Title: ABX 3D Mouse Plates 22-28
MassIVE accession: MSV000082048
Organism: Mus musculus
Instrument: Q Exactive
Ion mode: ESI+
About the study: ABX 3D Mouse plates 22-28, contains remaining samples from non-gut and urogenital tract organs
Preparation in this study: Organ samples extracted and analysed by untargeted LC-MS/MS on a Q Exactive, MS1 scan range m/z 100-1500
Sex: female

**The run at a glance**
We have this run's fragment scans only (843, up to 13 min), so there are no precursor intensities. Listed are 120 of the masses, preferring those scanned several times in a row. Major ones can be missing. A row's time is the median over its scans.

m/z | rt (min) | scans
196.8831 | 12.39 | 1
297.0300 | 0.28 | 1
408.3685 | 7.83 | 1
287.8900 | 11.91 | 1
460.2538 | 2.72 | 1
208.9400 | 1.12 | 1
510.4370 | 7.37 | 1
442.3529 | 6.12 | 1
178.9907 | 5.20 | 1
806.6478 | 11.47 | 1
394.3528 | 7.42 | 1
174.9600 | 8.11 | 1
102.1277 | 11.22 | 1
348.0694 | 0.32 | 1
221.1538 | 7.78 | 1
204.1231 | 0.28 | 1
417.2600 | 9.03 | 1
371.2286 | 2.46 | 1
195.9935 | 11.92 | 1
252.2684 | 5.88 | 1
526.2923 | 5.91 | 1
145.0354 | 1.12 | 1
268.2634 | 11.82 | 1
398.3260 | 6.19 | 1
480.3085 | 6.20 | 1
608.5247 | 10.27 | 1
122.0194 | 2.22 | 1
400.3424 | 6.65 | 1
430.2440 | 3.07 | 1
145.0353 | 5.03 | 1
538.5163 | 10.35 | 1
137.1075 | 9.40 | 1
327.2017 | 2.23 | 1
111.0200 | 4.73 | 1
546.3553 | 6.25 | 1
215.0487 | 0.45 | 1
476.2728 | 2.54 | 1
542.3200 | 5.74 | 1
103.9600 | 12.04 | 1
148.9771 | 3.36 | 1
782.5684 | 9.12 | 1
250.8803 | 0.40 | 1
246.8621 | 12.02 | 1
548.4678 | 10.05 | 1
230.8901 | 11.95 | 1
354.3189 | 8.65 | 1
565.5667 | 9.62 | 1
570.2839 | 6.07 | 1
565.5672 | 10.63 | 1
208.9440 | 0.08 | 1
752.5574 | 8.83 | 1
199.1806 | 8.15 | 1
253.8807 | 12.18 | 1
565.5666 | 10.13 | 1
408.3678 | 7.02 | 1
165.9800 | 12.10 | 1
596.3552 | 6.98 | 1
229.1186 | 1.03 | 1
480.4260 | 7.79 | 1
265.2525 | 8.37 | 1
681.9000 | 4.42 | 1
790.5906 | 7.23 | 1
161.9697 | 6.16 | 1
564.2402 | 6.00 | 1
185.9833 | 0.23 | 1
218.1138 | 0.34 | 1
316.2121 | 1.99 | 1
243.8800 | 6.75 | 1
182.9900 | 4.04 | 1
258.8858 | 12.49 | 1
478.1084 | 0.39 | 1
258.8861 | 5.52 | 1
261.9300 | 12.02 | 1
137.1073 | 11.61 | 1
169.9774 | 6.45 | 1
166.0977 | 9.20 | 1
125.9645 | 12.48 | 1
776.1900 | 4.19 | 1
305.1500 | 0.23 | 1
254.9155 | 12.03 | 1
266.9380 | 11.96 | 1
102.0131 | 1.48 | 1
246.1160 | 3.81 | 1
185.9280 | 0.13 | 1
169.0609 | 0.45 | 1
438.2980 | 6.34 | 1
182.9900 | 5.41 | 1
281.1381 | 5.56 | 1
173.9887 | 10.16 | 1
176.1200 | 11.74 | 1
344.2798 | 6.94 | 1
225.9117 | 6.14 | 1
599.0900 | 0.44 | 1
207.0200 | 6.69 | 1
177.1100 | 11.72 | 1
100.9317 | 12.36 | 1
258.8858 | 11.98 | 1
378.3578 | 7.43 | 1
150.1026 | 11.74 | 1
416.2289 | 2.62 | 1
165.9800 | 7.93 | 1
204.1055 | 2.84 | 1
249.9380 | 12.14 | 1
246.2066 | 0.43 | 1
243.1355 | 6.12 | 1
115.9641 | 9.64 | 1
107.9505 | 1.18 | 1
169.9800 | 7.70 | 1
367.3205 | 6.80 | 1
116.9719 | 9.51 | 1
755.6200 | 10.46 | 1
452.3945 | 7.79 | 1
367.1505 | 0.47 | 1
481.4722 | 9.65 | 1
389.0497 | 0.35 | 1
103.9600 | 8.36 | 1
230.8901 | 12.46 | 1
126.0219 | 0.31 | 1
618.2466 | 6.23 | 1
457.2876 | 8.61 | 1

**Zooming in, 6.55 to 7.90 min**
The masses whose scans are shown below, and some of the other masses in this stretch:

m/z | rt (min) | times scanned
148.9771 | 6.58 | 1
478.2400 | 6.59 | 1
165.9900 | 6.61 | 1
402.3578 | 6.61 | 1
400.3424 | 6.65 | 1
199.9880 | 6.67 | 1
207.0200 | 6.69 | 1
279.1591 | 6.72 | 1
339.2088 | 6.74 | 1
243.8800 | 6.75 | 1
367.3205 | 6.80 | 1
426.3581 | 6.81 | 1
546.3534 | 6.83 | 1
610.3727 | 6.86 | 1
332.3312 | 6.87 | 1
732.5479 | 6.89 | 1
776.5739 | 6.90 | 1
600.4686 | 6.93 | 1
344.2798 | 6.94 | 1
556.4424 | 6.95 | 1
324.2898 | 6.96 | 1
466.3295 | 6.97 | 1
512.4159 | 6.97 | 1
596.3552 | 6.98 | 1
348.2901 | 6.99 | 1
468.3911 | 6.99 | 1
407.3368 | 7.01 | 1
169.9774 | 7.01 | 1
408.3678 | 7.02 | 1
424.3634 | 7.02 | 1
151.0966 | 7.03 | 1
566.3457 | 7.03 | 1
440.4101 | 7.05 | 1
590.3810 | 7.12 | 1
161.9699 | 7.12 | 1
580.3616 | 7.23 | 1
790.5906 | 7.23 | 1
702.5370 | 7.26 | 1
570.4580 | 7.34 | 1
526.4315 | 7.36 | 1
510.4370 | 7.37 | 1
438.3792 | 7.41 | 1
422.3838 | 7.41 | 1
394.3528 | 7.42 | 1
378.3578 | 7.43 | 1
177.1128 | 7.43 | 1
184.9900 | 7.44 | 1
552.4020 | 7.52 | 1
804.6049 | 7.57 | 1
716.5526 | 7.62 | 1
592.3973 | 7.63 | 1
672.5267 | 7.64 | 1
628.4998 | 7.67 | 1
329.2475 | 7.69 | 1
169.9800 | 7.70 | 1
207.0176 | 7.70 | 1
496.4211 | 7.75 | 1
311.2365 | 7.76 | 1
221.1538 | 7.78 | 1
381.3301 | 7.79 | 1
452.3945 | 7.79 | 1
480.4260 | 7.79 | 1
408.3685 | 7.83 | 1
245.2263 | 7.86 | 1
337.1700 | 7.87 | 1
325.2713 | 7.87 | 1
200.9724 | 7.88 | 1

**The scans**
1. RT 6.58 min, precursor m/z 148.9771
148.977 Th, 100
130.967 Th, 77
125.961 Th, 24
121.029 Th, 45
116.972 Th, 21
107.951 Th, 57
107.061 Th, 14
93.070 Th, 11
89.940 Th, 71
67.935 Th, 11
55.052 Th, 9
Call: Likely inorganic or metal-containing ion. (p = 0.80)

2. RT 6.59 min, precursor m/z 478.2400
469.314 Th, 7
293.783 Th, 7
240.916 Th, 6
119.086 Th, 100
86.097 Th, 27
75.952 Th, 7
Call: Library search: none. Candidate ion formulas, none certain: C20H36N3O10+, score 0.18. By mass alone: 119.086 C9H11+, 86.097 C5H12N+.

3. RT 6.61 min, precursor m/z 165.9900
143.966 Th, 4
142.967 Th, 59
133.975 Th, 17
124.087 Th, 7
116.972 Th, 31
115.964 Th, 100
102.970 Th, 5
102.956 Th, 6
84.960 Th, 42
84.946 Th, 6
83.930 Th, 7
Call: Likely inorganic or metal-containing ion. (p = 0.80)

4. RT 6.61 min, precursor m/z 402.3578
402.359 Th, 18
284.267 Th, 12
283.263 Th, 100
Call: Likely 2-hexadecanoyloxyethyl-bis(2-hydroxyethyl)-methylazanium, CCCCCCCCCCCCCCCC(=O)OCC[N+](C)(CCO)CCO or a close isomer (C23H48NO4, [M]+). (p = 0.70).
Assigned peaks:
  402.359: precursor
  283.263: C18H35O2+

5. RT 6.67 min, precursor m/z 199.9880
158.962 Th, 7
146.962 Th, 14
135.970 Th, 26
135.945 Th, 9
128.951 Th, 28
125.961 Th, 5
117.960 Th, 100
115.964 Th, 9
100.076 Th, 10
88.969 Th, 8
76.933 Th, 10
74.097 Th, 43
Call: Likely inorganic or metal-containing ion. (p = 0.80)

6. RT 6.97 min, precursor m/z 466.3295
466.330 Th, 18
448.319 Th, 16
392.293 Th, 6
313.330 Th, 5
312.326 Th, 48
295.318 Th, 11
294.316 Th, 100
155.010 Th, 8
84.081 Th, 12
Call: C23H49NO6P+; most likely C23H48NO6P as [M+H]+. No structure assigned. (p = 0.96). Likely class: Glycerophospholipids.
Assigned peaks:
  466.330: precursor
  448.319: C23H47NO5P+ (H2O lost)
  392.293: C20H43NO4P+ (C3H6O2 lost)
  312.326: C20H42NO+
  294.316: C20H40N+
  155.010: C3H8O5P+
  84.081: C5H10N+

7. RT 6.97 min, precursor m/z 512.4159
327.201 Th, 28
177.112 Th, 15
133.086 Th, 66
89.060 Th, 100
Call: C26H58NO8+; most likely C26H54O8 as [M+NH4]+. No structure assigned. (p = 0.96). Likely class: Organooxygen compounds.
Assigned peaks:
  327.201: C14H31O8+
  177.112: C8H17O4+
  133.086: C6H13O3+
  89.060: C4H9O2+

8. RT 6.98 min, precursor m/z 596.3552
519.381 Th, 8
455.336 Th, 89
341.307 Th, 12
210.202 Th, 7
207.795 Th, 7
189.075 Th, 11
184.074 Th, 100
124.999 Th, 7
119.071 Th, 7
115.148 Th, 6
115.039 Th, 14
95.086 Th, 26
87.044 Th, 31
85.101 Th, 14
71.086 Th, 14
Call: Composition C28H55NO10P+; not identified further. (p = 1.00). Likely class: Glycerophospholipids.
Assigned peaks:
  455.336: C26H47O6+
  341.307: C21H41O3+
  189.075: C8H13O5+
  184.074: C5H15NO4P+
  124.999: C2H6O4P+
  119.071: C5H11O3+
  115.148: C8H19+
  115.039: C5H7O3+
  95.086: C7H11+
  87.044: C4H7O2+
  85.101: C6H13+
  71.086: C5H11+

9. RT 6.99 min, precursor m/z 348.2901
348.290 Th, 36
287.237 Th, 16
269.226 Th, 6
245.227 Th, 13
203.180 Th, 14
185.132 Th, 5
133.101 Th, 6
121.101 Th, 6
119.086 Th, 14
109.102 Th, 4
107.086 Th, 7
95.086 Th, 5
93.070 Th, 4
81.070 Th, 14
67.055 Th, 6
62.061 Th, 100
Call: NAE 20:4, C22H37NO2, [M+H]+; N-acylethanolamine by its class-specific fragments.
Assigned peaks:
  348.290: precursor
  287.237: C20H31O+ (C2H7NO lost)
  269.226: C20H29+
  245.227: C18H29+
  203.180: C15H23+
  185.132: C14H17+
  133.101: C10H13+
  121.101: C9H13+
  119.086: C9H11+
  109.102: C8H13+
  107.086: C8H11+
  95.086: C7H11+
  93.070: C7H9+
  81.070: C6H9+
  67.055: C5H7+
  62.061: C2H8NO+

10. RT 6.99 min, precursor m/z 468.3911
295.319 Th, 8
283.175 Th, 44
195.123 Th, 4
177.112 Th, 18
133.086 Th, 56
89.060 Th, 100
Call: C24H54NO7+; most likely C24H50O7 as [M+NH4]+. No structure assigned. (p = 0.90). Likely class: Organooxygen compounds.
Assigned peaks:
  283.175: C12H27O7+
  195.123: C8H19O5+
Structure candidates for C24H50O7 [M+NH4]+, most likely first:
  0.15 Hexaethylene glycol monododecyl ether, CCCCCCCCCCCCOCCOCCOCCOCCOCCOCCO
  0.05 CCCCCCCCCCC(C)OCCOCCOCCOCCOCCOCCO (in silico)
  0.04 CCCCCCCC(CCCC)OCCOCCOCCOCCOCCOCCO
  0.76 something else

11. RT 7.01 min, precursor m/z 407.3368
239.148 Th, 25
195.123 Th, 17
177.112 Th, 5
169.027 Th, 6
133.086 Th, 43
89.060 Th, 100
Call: Tentative: Laureth-5 (C22H46O6, [M+H]+), CCCCCCCCCCCCOCCOCCOCCOCCOCCO, or a close isomer. Branching and double-bond position are not determined by this spectrum. (Organic oxygen compounds / Organooxygen compounds).
Assigned peaks:
  239.148: C10H23O6+
  195.123: C8H19O5+

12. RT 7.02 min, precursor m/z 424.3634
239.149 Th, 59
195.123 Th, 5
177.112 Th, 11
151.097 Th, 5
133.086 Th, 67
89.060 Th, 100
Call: Comes out with scan 11, and the two masses fit one molecule, C22H46O6, as [M+H]+ there and [M+NH4]+ here. Likely Laureth-5, CCCCCCCCCCCCOCCOCCOCCOCCOCCO or a close isomer (C22H46O6, [M+NH4]+). (p = 0.78).
Assigned peaks:
  239.149: C10H23O6+
  195.123: C8H19O5+
  151.097: C6H15O4+
Structure candidates for C22H46O6 [M+NH4]+, most likely first:
  0.49 Laureth-5, CCCCCCCCCCCCOCCOCCOCCOCCOCCO
  0.17 CCCCCCCCCCC(C)OCCOCCOCCOCCOCCO
  0.09 CCCCCCCCCC(CC)OCCOCCOCCOCCOCCO
  0.04 CCCCCCCC(CCCC)OCCOCCOCCOCCOCCO
  0.21 something else

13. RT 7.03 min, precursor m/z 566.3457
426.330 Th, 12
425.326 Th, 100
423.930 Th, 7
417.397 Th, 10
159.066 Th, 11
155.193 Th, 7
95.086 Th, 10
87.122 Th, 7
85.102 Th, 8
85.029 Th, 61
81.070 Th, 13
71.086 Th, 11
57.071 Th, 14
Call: Composition C27H53NO9P+; not identified further. (p = 0.97). Likely class: Glycerophospholipids.
Assigned peaks:
  425.326: C25H45O5+
  159.066: C7H11O4+
  95.086: C7H11+
  85.102: C6H13+
  85.029: C4H5O2+
  81.070: C6H9+
  71.086: C5H11+
  57.071: C4H9+

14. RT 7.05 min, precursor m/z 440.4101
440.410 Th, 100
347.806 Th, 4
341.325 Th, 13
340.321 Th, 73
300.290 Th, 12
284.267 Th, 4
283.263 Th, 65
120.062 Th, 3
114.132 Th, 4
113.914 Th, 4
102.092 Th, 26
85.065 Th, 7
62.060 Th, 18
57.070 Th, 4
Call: C27H54NO3+; most likely C27H53NO3 as [M+H]+. No structure assigned. (p = 0.96). Likely class: Fatty Acyls.
Assigned peaks:
  440.410: precursor
  340.321: C21H42NO2+
  300.290: C18H38NO2+
  283.263: C18H35O2+
  102.092: C5H12NO+
  85.065: C5H9O+
  62.060: C2H8NO+
  57.070: C4H9+
Structure candidates for C27H53NO3 [M+H]+, most likely first:
  0.20 CCCCCCCCCCCCCCCC(=O)OCCN1C(C)(C)CC(O)CC1(C)C (in silico)
  0.80 something else

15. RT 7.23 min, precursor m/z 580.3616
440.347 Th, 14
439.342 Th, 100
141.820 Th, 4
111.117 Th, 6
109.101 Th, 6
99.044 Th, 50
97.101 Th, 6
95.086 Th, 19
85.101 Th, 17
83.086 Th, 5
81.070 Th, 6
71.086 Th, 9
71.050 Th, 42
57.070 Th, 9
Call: Composition C28H55NO9P+; not identified further. (p = 1.00). Likely class: Glycerophospholipids.
Assigned peaks:
  439.342: C26H47O5+
  111.117: C8H15+
  109.101: C8H13+
  99.044: C5H7O2+
  97.101: C7H13+
  95.086: C7H11+
  85.101: C6H13+
  83.086: C6H11+
  81.070: C6H9+
  71.086: C5H11+
  71.050: C4H7O+
  57.070: C4H9+

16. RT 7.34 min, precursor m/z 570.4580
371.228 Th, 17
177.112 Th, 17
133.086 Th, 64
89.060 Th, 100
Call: C29H64NO9+; most likely C29H60O9 as [M+NH4]+. No structure assigned. (p = 0.96). Likely class: Organooxygen compounds.
Assigned peaks:
  371.228: C16H35O9+
  177.112: C8H17O4+
  133.086: C6H13O3+
  89.060: C4H9O2+
Structure candidates for C29H60O9 [M+NH4]+, most likely first:
  0.26 CCCCCCCCCCCC(C)OCCOCCOCCOCCOCCOCCOCCOCCO
  0.14 CCCCCCCCCCCCCOCCOCCOCCOCCOCCOCCOCCOCCO
  0.04 CCCCCCCCCCC(CC)OCCOCCOCCOCCOCCOCCOCCOCCO (in silico)
  0.03 CCCCCCC(CCCCCC)OCCOCCOCCOCCOCCOCCOCCOCCO (in silico)
  0.53 something else

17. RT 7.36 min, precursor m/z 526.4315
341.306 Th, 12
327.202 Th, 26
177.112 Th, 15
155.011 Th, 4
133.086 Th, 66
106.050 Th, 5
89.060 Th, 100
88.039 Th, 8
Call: C27H60NO8+; most likely C27H56O8 as [M+NH4]+. No structure assigned. (p = 0.97). Likely class: Organooxygen compounds.
Assigned peaks:
  327.202: C14H31O8+
Structure candidates for C27H56O8 [M+NH4]+, most likely first:
  0.19 CCCCCCCCCCCCCOCCOCCOCCOCCOCCOCCOCCO
  0.10 CCCCCCCCCCCC(C)OCCOCCOCCOCCOCCOCCOCCO (in silico)
  0.71 something else

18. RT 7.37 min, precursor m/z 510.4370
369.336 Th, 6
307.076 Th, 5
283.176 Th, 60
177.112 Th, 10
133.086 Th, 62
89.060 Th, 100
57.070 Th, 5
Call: C27H60NO7+; most likely C27H56O7 as [M+NH4]+. No structure assigned. (p = 0.95).
Assigned peaks:
  283.176: C12H27O7+
  57.070: C4H9+
Structure candidates for C27H56O7 [M+NH4]+, most likely first:
  0.36 CCCCCCCCCCCCCCCOCCOCCOCCOCCOCCOCCO
  0.07 CCCCCCCCCCCCCC(C)OCCOCCOCCOCCOCCOCCO (in silico)
  0.57 something else

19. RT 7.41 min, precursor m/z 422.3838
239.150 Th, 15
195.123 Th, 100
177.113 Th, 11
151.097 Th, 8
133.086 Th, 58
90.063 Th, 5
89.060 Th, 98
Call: C23H52NO5+; most likely C23H48O5 as [M+NH4]+. No structure assigned. (p = 0.93).
Assigned peaks:
  195.123: C8H19O5+
  151.097: C6H15O4+
Structure candidates for C23H48O5 [M+NH4]+, most likely first:
  0.48 2-[2-[2-(2-pentadecoxyethoxy)ethoxy]ethoxy]ethanol, CCCCCCCCCCCCCCCOCCOCCOCCOCCO
  0.52 something else

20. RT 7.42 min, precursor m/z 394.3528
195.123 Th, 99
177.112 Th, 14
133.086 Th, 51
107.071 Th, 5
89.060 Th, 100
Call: C21H48NO5+; most likely C21H44O5 as [M+NH4]+. No structure assigned. (p = 0.98). Likely class: Organooxygen compounds.
Assigned peaks:
  195.123: C8H19O5+
  107.071: C4H11O3+
Structure candidates for C21H44O5 [M+NH4]+, most likely first:
  0.13 2-[2-[2-(2-tridecoxyethoxy)ethoxy]ethoxy]ethanol, CCCCCCCCCCCCCOCCOCCOCCOCCO
  0.06 2-[2-[2-(2-tridecan-7-yloxyethoxy)ethoxy]ethoxy]ethanol, CCCCCCC(CCCCCC)OCCOCCOCCOCCO
  0.04 CCCCCCCCCCCC(C)OCCOCCOCCOCCO (in silico)
  0.77 something else

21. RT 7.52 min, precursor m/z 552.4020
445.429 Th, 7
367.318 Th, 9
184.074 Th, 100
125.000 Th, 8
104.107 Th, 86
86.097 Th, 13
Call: [M+H]+ of LPC 20:0, C28H58NO7P (rule-based lipid annotation).
Assigned peaks:
  184.074: C5H15NO4P+
  125.000: C2H6O4P+
  104.107: C5H14NO+
  86.097: C5H12N+

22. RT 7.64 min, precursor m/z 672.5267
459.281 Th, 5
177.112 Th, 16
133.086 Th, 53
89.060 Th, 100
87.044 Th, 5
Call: C34H74NO11+; most likely C34H70O11 as [M+NH4]+. No structure assigned. (p = 0.92). Likely class: Organooxygen compounds.
Assigned peaks:
  459.281: C20H43O11+
  177.112: C8H17O4+
  133.086: C6H13O3+
  89.060: C4H9O2+
  87.044: C4H7O2+
Structure candidates for C34H70O11 [M+NH4]+, most likely first:
  0.28 CCCCCCCCCCCCCCOCCOCCOCCOCCOCCOCCOCCOCCOCCOCCO
  0.05 CCCCCCCCCCCCC(C)OCCOCCOCCOCCOCCOCCOCCOCCOCCOCCO (in silico)
  0.67 something else

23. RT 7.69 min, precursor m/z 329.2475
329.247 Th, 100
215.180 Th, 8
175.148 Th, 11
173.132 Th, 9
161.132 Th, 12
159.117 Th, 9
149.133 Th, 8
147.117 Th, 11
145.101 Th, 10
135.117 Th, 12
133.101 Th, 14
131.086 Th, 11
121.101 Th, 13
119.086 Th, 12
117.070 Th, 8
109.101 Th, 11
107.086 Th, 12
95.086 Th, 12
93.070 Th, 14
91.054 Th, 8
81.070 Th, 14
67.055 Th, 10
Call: Composition C22H33O2+; not identified further. (p = 1.00). Likely class: Fatty Acyls.
Assigned peaks:
  329.247: precursor
  215.180: C16H23+
  175.148: C13H19+
  173.132: C13H17+
  161.132: C12H17+
  159.117: C12H15+
  149.133: C11H17+
  147.117: C11H15+
  145.101: C11H13+
  135.117: C10H15+
  133.101: C10H13+
  131.086: C10H11+
  121.101: C9H13+
  119.086: C9H11+
  117.070: C9H9+
  109.101: C8H13+
  107.086: C8H11+
  95.086: C7H11+
  93.070: C7H9+
  91.054: C7H7+
  81.070: C6H9+
  67.055: C5H7+

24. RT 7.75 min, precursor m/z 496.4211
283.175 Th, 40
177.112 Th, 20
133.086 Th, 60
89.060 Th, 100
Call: C26H58NO7+; most likely C26H54O7 as [M+NH4]+. No structure assigned. (p = 0.92). Likely class: Organooxygen compounds.
Assigned peaks:
  283.175: C12H27O7+

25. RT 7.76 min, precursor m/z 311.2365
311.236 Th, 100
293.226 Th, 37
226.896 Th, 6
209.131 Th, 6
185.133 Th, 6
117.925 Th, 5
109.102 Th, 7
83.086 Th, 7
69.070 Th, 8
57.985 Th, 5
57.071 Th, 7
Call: Composition C22H31O+; not identified further. (p = 0.91).
Assigned peaks:
  311.236: precursor
  293.226: C22H29+ (H2O lost)
  185.133: C14H17+
  109.102: C8H13+
  83.086: C6H11+
  69.070: C5H9+
  57.071: C4H9+

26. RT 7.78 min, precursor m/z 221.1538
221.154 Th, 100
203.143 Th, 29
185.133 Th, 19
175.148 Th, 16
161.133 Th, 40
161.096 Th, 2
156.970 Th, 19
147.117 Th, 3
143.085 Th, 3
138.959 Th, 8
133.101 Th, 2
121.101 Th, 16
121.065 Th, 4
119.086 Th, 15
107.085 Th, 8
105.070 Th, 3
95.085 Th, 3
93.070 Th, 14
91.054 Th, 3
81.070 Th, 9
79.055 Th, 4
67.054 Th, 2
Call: Composition C14H21O2+; not identified further. (p = 1.00).
Assigned peaks:
  221.154: precursor
  203.143: C14H19O+ (H2O lost)
  185.133: C14H17+ (2 H2O lost)
  175.148: C13H19+ (CH2O2 lost)
  161.133: C12H17+ (C2H4O2 lost)
  161.096: C11H13O+ (C3H8O lost)
  147.117: C11H15+ (C3H6O2 lost)
  143.085: C11H11+
  133.101: C10H13+ (C4H8O2 lost)
  121.101: C9H13+
  121.065: C8H9O+
  119.086: C9H11+
  107.085: C8H11+
  105.070: C8H9+
  95.085: C7H11+
  93.070: C7H9+
  91.054: C7H7+
  81.070: C6H9+
  79.055: C6H7+
  67.054: C5H7+

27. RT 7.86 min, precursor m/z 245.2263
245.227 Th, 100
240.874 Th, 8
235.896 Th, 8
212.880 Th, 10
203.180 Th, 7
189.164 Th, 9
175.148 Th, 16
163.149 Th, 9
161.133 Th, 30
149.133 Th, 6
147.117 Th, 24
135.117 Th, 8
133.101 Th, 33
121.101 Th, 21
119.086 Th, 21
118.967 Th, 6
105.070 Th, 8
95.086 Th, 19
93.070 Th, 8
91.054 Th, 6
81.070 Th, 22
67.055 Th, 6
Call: Composition C18H29+; not identified further. (p = 1.00).
Assigned peaks:
  245.227: precursor
  203.180: C15H23+ (C3H6 lost)
  189.164: C14H21+ (C4H8 lost)
  175.148: C13H19+ (C5H10 lost)
  163.149: C12H19+ (C6H10 lost)
  161.133: C12H17+ (C6H12 lost)
  149.133: C11H17+ (C7H12 lost)
  147.117: C11H15+ (C7H14 lost)
  135.117: C10H15+
  133.101: C10H13+
  121.101: C9H13+
  119.086: C9H11+
  105.070: C8H9+
  95.086: C7H11+
  93.070: C7H9+
  91.054: C7H7+
  81.070: C6H9+
  67.055: C5H7+
Structure candidates for C18H30O [M+H-H2O]+, most likely first:
  0.44 octadeca-7,9,12,15-tetraen-6-ol, CCC=CCC=CCC=CC=CC(O)CCCCC
  0.06 octadeca-3,6,10,12-tetraen-9-ol, CCC=CCC=CCC(O)C=CC=CCCCCC
  0.04 octadeca-4,6,9,12-tetraen-3-ol, CCCCCC=CCC=CCC=CC=CC(O)CC
  0.46 something else

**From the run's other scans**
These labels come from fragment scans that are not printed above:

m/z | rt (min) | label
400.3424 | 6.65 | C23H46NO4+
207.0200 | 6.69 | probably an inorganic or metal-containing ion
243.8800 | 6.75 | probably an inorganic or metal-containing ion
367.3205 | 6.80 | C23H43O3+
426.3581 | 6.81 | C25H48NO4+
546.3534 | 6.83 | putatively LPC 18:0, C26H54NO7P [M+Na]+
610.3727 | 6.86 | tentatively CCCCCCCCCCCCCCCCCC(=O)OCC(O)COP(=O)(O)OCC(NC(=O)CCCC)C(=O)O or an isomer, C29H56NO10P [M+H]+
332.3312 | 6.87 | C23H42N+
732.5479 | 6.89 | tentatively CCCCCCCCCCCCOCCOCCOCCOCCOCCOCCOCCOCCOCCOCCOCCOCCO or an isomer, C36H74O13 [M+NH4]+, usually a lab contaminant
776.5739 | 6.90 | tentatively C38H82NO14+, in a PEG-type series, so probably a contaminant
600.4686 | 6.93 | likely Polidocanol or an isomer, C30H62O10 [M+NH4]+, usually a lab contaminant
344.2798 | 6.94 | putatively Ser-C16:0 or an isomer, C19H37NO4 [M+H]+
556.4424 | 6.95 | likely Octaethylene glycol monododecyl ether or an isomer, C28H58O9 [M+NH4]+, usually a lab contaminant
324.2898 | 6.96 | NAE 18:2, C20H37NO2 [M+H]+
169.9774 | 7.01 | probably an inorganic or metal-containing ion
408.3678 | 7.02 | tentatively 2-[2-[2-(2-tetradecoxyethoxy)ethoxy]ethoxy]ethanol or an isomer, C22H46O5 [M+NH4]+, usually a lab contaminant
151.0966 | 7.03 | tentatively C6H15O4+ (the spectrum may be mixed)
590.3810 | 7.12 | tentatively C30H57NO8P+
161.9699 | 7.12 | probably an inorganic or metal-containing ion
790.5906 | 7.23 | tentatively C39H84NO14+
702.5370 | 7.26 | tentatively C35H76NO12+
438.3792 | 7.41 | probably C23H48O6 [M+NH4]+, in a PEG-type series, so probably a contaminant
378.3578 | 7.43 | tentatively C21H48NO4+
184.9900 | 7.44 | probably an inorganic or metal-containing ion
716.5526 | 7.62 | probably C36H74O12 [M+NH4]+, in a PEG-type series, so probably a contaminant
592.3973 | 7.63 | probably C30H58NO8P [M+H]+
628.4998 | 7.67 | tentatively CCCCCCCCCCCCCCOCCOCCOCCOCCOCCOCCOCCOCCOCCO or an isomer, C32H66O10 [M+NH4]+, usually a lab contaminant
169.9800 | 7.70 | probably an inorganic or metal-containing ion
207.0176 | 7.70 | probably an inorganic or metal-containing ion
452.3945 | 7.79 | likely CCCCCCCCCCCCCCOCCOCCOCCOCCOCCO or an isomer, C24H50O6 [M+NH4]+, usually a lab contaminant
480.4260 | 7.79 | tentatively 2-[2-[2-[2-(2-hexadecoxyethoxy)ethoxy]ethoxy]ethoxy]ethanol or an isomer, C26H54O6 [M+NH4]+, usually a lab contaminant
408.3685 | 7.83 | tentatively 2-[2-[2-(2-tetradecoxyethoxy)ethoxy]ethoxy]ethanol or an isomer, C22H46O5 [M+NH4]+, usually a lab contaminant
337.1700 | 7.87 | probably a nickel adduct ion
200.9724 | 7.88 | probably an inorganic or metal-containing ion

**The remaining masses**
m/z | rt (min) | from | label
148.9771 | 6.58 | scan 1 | probably an inorganic or metal-containing ion
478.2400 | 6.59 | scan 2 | no label
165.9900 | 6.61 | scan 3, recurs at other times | probably an inorganic or metal-containing ion (perhaps background, or a peak's tail)
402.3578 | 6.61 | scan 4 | likely 2-hexadecanoyloxyethyl-bis(2-hydroxyethyl)-methylazanium or an isomer, C23H48NO4 [M]+, usually a lab contaminant
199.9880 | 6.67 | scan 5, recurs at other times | probably an inorganic or metal-containing ion (perhaps background, or a peak's tail)
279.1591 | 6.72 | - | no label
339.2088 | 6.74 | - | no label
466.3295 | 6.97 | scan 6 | probably C23H48NO6P [M+H]+
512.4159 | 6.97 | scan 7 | probably C26H54O8 [M+NH4]+, in a PEG-type series, so probably a contaminant
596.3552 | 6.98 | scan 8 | C28H55NO10P+
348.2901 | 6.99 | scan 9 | NAE 20:4, C22H37NO2 [M+H]+
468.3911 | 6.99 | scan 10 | probably C24H50O7 [M+NH4]+, in a PEG-type series, so probably a contaminant
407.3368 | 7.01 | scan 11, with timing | probably [M+H]+ of the molecule that gives 424.3634 (likely Laureth-5 or an isomer), usually a lab contaminant
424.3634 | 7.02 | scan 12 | likely Laureth-5 or an isomer, C22H46O6 [M+NH4]+, usually a lab contaminant
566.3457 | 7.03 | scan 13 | C27H53NO9P+
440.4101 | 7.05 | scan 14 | probably C27H53NO3 [M+H]+
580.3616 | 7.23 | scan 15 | C28H55NO9P+
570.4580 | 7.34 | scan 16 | probably C29H60O9 [M+NH4]+, in a PEG-type series, so probably a contaminant
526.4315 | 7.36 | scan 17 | probably C27H56O8 [M+NH4]+, in a PEG-type series, so probably a contaminant
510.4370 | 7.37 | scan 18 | probably C27H56O7 [M+NH4]+
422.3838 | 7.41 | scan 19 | probably C23H48O5 [M+NH4]+
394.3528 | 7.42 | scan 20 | probably C21H44O5 [M+NH4]+, in a PEG-type series, so probably a contaminant
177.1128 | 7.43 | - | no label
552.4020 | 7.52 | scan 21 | LPC 20:0, C28H58NO7P [M+H]+
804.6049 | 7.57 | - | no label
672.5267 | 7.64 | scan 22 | probably C34H70O11 [M+NH4]+, in a PEG-type series, so probably a contaminant
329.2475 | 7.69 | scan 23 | C22H33O2+
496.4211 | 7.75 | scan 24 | probably C26H54O7 [M+NH4]+, in a PEG-type series, so probably a contaminant
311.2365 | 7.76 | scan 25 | C22H31O+
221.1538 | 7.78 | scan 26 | C14H21O2+
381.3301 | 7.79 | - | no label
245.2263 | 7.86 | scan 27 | C18H29+
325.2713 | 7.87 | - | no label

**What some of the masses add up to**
- At 7.02 min, 2 masses probably come from one molecule, likely Laureth-5 or an isomer (C22H46O6), usually a lab contaminant: 424.3634 [M+NH4]+ and 407.3368 [M+H]+.